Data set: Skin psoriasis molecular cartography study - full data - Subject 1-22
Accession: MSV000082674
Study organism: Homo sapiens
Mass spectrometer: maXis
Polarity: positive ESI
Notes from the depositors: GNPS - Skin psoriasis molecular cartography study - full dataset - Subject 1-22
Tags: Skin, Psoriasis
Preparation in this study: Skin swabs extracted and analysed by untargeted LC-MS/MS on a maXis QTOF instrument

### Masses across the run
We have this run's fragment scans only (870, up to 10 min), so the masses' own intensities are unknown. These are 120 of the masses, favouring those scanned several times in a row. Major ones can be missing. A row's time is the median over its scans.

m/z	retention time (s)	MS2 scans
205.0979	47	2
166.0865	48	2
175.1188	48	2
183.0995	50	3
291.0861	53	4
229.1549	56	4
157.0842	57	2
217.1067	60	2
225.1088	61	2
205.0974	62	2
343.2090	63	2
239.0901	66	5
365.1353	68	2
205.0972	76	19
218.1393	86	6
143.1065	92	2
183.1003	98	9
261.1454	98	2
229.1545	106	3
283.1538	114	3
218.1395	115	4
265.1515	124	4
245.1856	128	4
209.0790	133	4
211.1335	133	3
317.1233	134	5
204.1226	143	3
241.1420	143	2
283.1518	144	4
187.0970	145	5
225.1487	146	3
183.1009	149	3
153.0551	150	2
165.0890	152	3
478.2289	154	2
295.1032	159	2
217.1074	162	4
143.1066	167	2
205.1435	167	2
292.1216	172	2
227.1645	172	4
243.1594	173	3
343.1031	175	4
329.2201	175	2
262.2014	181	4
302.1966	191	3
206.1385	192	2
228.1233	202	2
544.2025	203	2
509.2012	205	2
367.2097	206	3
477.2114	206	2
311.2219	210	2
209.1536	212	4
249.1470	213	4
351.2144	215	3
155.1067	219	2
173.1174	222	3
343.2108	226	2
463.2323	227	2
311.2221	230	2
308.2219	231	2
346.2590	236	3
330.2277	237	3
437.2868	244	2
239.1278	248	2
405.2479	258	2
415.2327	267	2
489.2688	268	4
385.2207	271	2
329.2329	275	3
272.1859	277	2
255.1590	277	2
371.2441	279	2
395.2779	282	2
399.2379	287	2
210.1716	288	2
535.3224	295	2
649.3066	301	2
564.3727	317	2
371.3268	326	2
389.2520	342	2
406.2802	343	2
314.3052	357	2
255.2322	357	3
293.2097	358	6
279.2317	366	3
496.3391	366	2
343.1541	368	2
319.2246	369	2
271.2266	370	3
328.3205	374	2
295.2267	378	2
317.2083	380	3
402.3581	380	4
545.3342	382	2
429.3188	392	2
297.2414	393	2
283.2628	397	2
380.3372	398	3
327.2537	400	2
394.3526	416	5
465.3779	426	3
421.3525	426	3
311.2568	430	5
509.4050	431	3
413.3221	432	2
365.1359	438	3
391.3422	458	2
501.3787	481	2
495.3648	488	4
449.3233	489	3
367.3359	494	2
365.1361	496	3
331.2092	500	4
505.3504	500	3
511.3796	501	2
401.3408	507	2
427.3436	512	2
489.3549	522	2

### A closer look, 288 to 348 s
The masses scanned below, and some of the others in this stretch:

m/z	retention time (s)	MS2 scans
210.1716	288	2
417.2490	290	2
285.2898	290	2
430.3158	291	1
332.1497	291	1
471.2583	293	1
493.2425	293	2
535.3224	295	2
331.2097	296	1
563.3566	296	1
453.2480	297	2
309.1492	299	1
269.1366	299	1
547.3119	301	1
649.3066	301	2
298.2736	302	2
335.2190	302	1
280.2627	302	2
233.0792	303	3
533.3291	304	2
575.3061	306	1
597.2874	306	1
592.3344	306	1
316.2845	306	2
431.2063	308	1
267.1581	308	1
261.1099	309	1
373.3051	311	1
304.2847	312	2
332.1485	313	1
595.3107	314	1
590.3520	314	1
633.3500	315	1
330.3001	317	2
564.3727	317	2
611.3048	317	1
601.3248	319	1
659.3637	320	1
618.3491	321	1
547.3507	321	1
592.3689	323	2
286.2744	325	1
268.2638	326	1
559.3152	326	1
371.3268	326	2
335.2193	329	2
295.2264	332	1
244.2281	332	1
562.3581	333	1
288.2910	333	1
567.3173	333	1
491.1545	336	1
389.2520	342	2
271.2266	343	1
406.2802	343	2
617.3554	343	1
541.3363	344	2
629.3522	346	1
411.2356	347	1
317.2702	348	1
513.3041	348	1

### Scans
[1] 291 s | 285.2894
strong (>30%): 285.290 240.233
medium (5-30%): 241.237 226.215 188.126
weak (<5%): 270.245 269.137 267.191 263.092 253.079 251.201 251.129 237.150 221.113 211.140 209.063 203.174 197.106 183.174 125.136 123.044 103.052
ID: Ion C17H37N2O+, likely [M+H]+ of C17H36N2O; structure open. Estimated probability 0.96.
Peak assignments: 183.174 C12H23O+ (C5H14N2 lost) | 226.215 C14H28NO+ (C3H9N lost) | 240.233 C15H30NO+ (C2H7N lost) | 285.290 precursor

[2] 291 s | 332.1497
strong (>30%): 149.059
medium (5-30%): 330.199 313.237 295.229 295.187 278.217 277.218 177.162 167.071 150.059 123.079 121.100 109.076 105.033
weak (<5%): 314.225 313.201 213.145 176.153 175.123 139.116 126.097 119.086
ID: The ion is C18H22NO5+. Estimated probability 0.97.
Peak assignments: 105.033 C7H5O+ | 119.086 C9H11+ | 121.100 C9H13+ | 123.079 C8H11O+ | 149.059 C9H9O2+ (C9H13NO3 lost) | 167.071 C9H11O3+ (C9H11NO2 lost)

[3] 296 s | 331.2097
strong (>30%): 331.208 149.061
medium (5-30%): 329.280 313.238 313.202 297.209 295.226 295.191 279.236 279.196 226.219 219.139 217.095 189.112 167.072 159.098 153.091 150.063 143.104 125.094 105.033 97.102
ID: Candidate ion formulas, none certain: C17H31O6+ 0.81. If right, neutral C17H30O6, [M+H]+. Assuming C17H31O6+: fragment formulas: 313.202 C17H29O5+, 295.191 C17H27O4+, 219.139 C14H19O2+, 189.112 C9H17O4+, 153.091 C9H13O2+, 149.061 C9H9O2+, 105.033 C7H5O+, 97.102 C7H13+.

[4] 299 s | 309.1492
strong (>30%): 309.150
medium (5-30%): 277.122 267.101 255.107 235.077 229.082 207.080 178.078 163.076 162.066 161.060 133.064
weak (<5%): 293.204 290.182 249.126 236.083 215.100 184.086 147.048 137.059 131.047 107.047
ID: Ion formula probably C20H21O3+. Estimated probability 0.60.
Peak assignments: 133.064 C9H9O+ (C11H12O2 lost) | 137.059 C8H9O2+ (C12H12O lost) | 161.060 C10H9O2+ (C10H12O lost) | 162.066 C10H10O2+• | 163.076 C10H11O2+ (C10H10O lost) | 178.078 C14H10+• | 207.080 C15H11O+ (C5H10O2 lost) | 235.077 C16H11O2+ (C4H10O lost) | 236.083 C16H12O2+• | 249.126 C18H17O+ (C2H4O2 lost) | 267.101 C17H15O3+ (C3H6 lost) | 277.122 C19H17O2+ (CH4O lost) | 309.150 precursor

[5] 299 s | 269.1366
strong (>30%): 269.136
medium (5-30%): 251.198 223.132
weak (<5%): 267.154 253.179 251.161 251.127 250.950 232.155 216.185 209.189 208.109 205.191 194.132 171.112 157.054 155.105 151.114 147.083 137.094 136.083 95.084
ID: Precursor loses H2O to 251.127, CH2O2 to 223.132, C5H8O4 to 137.094.

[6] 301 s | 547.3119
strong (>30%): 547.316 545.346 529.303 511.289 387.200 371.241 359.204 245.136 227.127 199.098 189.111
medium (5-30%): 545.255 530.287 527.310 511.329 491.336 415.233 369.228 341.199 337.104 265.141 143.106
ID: Precursor loses NH3 to 530.287, H2O to 529.303, 2 H2O to 511.289.

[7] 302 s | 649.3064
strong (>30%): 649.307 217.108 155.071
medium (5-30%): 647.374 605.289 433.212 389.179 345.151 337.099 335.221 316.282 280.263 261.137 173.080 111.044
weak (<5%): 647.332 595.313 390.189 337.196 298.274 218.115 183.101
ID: Ion formula probably C30H49O15+. This ion alone may not settle the call. Estimated probability 0.78.
Peak assignments: 111.044 C6H7O2+ | 155.071 C8H11O3+ | 173.080 C8H13O4+ | 183.101 C10H15O3+ | 217.108 C10H17O5+ | 335.221 C20H31O4+ | 337.196 C26H25+ | 345.151 C23H21O3+ | 389.179 C18H29O9+ | 649.307 precursor

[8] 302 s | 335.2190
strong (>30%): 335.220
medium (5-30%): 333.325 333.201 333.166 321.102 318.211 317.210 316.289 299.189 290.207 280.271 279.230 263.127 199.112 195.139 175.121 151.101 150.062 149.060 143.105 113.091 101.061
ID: Ion formula probably C20H31O4+. A better scan would help confirm this.

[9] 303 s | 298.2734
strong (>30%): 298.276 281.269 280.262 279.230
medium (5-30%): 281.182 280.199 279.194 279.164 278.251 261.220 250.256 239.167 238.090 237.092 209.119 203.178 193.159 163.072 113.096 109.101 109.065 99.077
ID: The ion is C18H36NO2+.

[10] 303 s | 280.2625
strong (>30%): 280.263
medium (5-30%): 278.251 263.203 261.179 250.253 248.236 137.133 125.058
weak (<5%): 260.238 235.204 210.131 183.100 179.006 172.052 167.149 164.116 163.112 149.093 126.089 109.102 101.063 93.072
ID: Ion C18H34NO+, likely [M+H]+ of C18H33NO; structure open.

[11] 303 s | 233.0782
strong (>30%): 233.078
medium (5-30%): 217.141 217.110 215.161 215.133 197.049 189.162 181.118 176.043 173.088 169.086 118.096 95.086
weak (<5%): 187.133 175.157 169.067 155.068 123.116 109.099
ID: Ion formula probably C11H14NaO4+. A better scan would help confirm this.

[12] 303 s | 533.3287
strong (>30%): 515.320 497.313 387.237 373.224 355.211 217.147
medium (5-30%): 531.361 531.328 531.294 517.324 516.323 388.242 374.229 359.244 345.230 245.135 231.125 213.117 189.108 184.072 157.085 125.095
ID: Ion C27H49O10+, likely [M+H]+ of C27H48O10; structure open. A better scan would help confirm this. Estimated probability 0.76.
Peak assignments: 157.085 C8H13O3+ | 345.230 C18H33O6+ (C9H16O4 lost) | 355.211 C19H31O6+ (C8H18O4 lost) | 359.244 C19H35O6+ (C8H14O4 lost) | 373.224 C19H33O7+ (C8H16O3 lost) | 387.237 C20H35O7+ (C7H14O3 lost) | 497.313 C27H45O8+ (2 H2O lost) | 515.320 C27H47O9+ (H2O lost)

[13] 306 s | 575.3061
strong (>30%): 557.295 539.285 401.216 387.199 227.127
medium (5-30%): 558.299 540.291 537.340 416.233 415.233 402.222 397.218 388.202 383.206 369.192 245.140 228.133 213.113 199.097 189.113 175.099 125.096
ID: Ion formula probably C28H47O12+.
Peak assignments: 125.096 C8H13O+ | 189.113 C9H17O4+ | 199.097 C10H15O4+ | 213.113 C11H17O4+ | 227.127 C12H19O4+ | 245.140 C12H21O5+ | 369.192 C19H29O7+ | 383.206 C20H31O7+ (C8H16O5 lost) | 387.199 C19H31O8+ (C9H16O4 lost) | 401.216 C20H33O8+ (C8H14O4 lost) | 415.233 C21H35O8+ (C7H12O4 lost) | 539.285 C28H43O10+ (2 H2O lost) | 557.295 C28H45O11+ (H2O lost)

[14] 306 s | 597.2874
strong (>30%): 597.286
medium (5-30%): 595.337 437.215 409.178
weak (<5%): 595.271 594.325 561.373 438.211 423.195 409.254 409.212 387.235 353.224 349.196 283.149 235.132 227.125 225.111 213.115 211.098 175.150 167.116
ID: The ion is C28H46NaO12+. This ion alone may not settle the call.

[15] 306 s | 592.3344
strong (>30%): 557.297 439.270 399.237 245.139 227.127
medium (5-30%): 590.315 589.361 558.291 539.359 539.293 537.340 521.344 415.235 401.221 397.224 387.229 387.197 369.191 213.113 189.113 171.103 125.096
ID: Ion formula probably C28H50NO12+.
Peak assignments: 125.096 C8H13O+ | 171.103 C9H15O3+ | 189.113 C9H17O4+ | 213.113 C11H17O4+ | 227.127 C12H19O4+ | 245.139 C12H21O5+ | 369.191 C19H29O7+ | 397.224 C21H33O7+ (C7H17NO5 lost) | 399.237 C21H35O7+ (C7H15NO5 lost) | 415.235 C21H35O8+ (C7H15NO4 lost) | 439.270 C24H39O7+ (C4H11NO5 lost) | 557.297 C28H45O11+ (H2O + NH3 lost) | 558.291 C27H44NO11+

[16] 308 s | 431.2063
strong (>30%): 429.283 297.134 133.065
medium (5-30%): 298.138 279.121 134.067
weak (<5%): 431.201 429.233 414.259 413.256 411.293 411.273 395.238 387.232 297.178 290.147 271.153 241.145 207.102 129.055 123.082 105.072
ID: Ion formula probably C24H31O7+. A better scan would help confirm this. Estimated probability 0.86.
Peak assignments: 133.065 C9H9O+ | 279.121 C15H19O5+ (C9H12O2 lost) | 297.134 C15H21O6+ (C9H10O lost) | 431.201 precursor

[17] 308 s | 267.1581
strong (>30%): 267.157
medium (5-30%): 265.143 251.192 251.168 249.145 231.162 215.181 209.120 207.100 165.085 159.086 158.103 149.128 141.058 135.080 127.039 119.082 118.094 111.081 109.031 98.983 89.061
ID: Ion formula probably C15H23O4+.

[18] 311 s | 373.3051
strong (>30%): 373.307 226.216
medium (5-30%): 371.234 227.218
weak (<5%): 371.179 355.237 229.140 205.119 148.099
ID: [M+H]+ of C20H40N2O4; a weak lead is CCCCCCCCCCCCCC(=O)NCCN(CCO)CC(=O)O or something close to it. Estimated probability 0.56. Likely class: Carboxylic acids and derivatives. A better scan would help confirm this.
Peak assignments: 226.216 C14H28NO+ (C6H13NO3 lost) | 373.307 precursor

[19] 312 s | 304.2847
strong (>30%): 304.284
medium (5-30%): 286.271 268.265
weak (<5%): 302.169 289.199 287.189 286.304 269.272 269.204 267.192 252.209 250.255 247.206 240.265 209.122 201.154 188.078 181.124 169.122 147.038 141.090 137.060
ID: The ion is C17H38NO3+.

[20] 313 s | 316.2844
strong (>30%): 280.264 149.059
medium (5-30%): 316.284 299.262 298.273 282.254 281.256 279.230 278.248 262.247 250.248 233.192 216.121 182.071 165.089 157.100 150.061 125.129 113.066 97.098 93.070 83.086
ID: The ion is C18H38NO3+.

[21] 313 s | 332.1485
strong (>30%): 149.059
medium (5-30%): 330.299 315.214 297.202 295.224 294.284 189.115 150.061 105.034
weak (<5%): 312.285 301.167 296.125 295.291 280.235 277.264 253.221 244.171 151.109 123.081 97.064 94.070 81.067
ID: Ion formula probably C18H22NO5+. Estimated probability 0.84.
Peak assignments: 105.034 C7H5O+ | 123.081 C8H11O+ | 149.059 C9H9O2+ (C9H13NO3 lost)

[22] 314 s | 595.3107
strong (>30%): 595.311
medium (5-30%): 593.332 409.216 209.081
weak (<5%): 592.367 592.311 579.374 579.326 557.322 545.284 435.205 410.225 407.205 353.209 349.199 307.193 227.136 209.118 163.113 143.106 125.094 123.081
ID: Ion formula probably C29H48NaO11+. This ion alone may not settle the call.

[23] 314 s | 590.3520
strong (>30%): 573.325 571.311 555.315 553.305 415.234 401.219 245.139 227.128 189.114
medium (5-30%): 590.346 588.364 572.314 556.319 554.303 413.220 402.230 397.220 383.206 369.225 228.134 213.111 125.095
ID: Ion formula probably C29H52NO11+. Estimated probability 0.79.
Peak assignments: 125.095 C8H13O+ | 189.114 C12H15NO+• | 213.111 C11H17O4+ | 227.128 C12H19O4+ | 245.139 C12H21O5+ | 369.225 C20H33O6+ | 383.206 C20H31O7+ | 397.220 C21H33O7+ (C8H19NO4 lost) | 401.219 C20H33O8+ (C9H19NO3 lost) | 413.220 C21H33O8+ (C8H19NO3 lost) | 415.234 C21H35O8+ (C8H17NO3 lost) | 555.315 C29H47O10+ (H2O + NH3 lost) | 573.325 C29H49O11+ (NH3 lost) | 590.346 precursor

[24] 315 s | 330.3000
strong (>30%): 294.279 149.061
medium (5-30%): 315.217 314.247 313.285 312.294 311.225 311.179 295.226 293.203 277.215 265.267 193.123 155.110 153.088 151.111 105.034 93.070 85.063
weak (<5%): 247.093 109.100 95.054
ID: Ion C19H40NO3+, likely [M+H]+ of C19H39NO3; structure open. Much of the strong signal is not assigned to this ion.

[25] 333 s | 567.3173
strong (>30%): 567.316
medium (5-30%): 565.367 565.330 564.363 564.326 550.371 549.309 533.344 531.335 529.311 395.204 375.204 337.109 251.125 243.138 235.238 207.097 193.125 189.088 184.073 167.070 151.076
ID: Precursor loses H2O to 549.309. By mass alone: 151.076 C9H11O2+.

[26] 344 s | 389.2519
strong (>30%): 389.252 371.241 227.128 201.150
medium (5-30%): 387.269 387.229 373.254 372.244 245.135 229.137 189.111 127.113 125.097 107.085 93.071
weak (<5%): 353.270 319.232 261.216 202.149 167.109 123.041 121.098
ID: The ion is C20H37O7+. This ion alone may not settle the call. Estimated probability 0.90.
Peak assignments: 93.071 C7H9+ | 107.085 C8H11+ | 125.097 C8H13O+ | 189.111 C9H17O4+ | 227.128 C12H19O4+ (C8H18O3 lost) | 371.241 C20H35O6+ (H2O lost) | 389.252 precursor

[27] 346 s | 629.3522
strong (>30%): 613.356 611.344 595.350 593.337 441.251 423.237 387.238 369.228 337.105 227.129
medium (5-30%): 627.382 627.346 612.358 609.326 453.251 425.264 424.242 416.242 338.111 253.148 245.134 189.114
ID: Level 4: C39H46F2N2O3 | [M+H]+.
Peak assignments: 189.114 C12H15NO+• | 227.129 C15H17NO+• | 337.105 C21H15F2O2+ | 416.242 C25H32F2NO2+ | 441.251 C29H33N2O2+ (C10H14F2O lost) | 453.251 C30H33N2O2+ (C9H14F2O lost) | 593.337 C39H43F2N2O+ (2 H2O lost) | 611.344 C39H45F2N2O2+ (H2O lost)

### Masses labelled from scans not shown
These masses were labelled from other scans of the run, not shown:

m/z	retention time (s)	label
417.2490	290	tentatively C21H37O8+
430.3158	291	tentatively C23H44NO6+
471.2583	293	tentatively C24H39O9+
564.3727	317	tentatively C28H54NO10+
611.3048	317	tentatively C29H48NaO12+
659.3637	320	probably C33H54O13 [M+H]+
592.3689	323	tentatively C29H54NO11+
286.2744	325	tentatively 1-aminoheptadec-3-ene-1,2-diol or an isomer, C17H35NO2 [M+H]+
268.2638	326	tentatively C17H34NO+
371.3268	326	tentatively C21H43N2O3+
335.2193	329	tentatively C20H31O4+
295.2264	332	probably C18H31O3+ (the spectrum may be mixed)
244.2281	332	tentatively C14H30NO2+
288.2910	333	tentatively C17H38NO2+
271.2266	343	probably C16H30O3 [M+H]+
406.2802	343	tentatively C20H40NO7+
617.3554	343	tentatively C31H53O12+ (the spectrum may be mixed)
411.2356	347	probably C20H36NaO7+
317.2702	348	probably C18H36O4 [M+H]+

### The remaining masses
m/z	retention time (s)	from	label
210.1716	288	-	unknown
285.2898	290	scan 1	probably C17H36N2O [M+H]+
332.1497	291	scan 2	C18H22NO5+
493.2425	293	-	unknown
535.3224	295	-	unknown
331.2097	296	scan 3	unknown
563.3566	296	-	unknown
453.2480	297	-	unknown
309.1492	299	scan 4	tentatively C20H21O3+
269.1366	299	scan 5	unknown
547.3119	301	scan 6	unknown
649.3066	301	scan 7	tentatively C30H49O15+
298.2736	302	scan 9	probably C18H36NO2+
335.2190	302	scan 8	tentatively C20H31O4+
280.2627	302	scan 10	probably C18H33NO [M+H]+
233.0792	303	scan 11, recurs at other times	tentatively C11H14NaO4+ (perhaps background, or a peak's tail)
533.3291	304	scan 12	probably C27H48O10 [M+H]+
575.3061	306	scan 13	tentatively C28H47O12+
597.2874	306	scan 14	probably C28H46NaO12+
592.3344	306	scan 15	tentatively C28H50NO12+
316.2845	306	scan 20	probably C18H38NO3+
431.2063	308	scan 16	tentatively C24H31O7+
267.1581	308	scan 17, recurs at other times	tentatively C15H23O4+ (perhaps background, or a peak's tail)
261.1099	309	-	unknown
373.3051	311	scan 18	tentatively CCCCCCCCCCCCCC(=O)NCCN(CCO)CC(=O)O or an isomer, C20H40N2O4 [M+H]+, usually a lab contaminant
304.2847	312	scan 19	probably C17H38NO3+
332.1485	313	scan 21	tentatively C18H22NO5+
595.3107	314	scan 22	tentatively C29H48NaO11+
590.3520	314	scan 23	tentatively C29H52NO11+
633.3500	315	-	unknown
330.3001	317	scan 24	probably C19H39NO3 [M+H]+ (the spectrum may be mixed)
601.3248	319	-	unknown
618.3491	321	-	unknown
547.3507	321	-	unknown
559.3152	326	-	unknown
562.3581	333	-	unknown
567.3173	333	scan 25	unknown
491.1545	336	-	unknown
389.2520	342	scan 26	probably C20H37O7+
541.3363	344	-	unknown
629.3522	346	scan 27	probably C39H46F2N2O3 [M+H]+
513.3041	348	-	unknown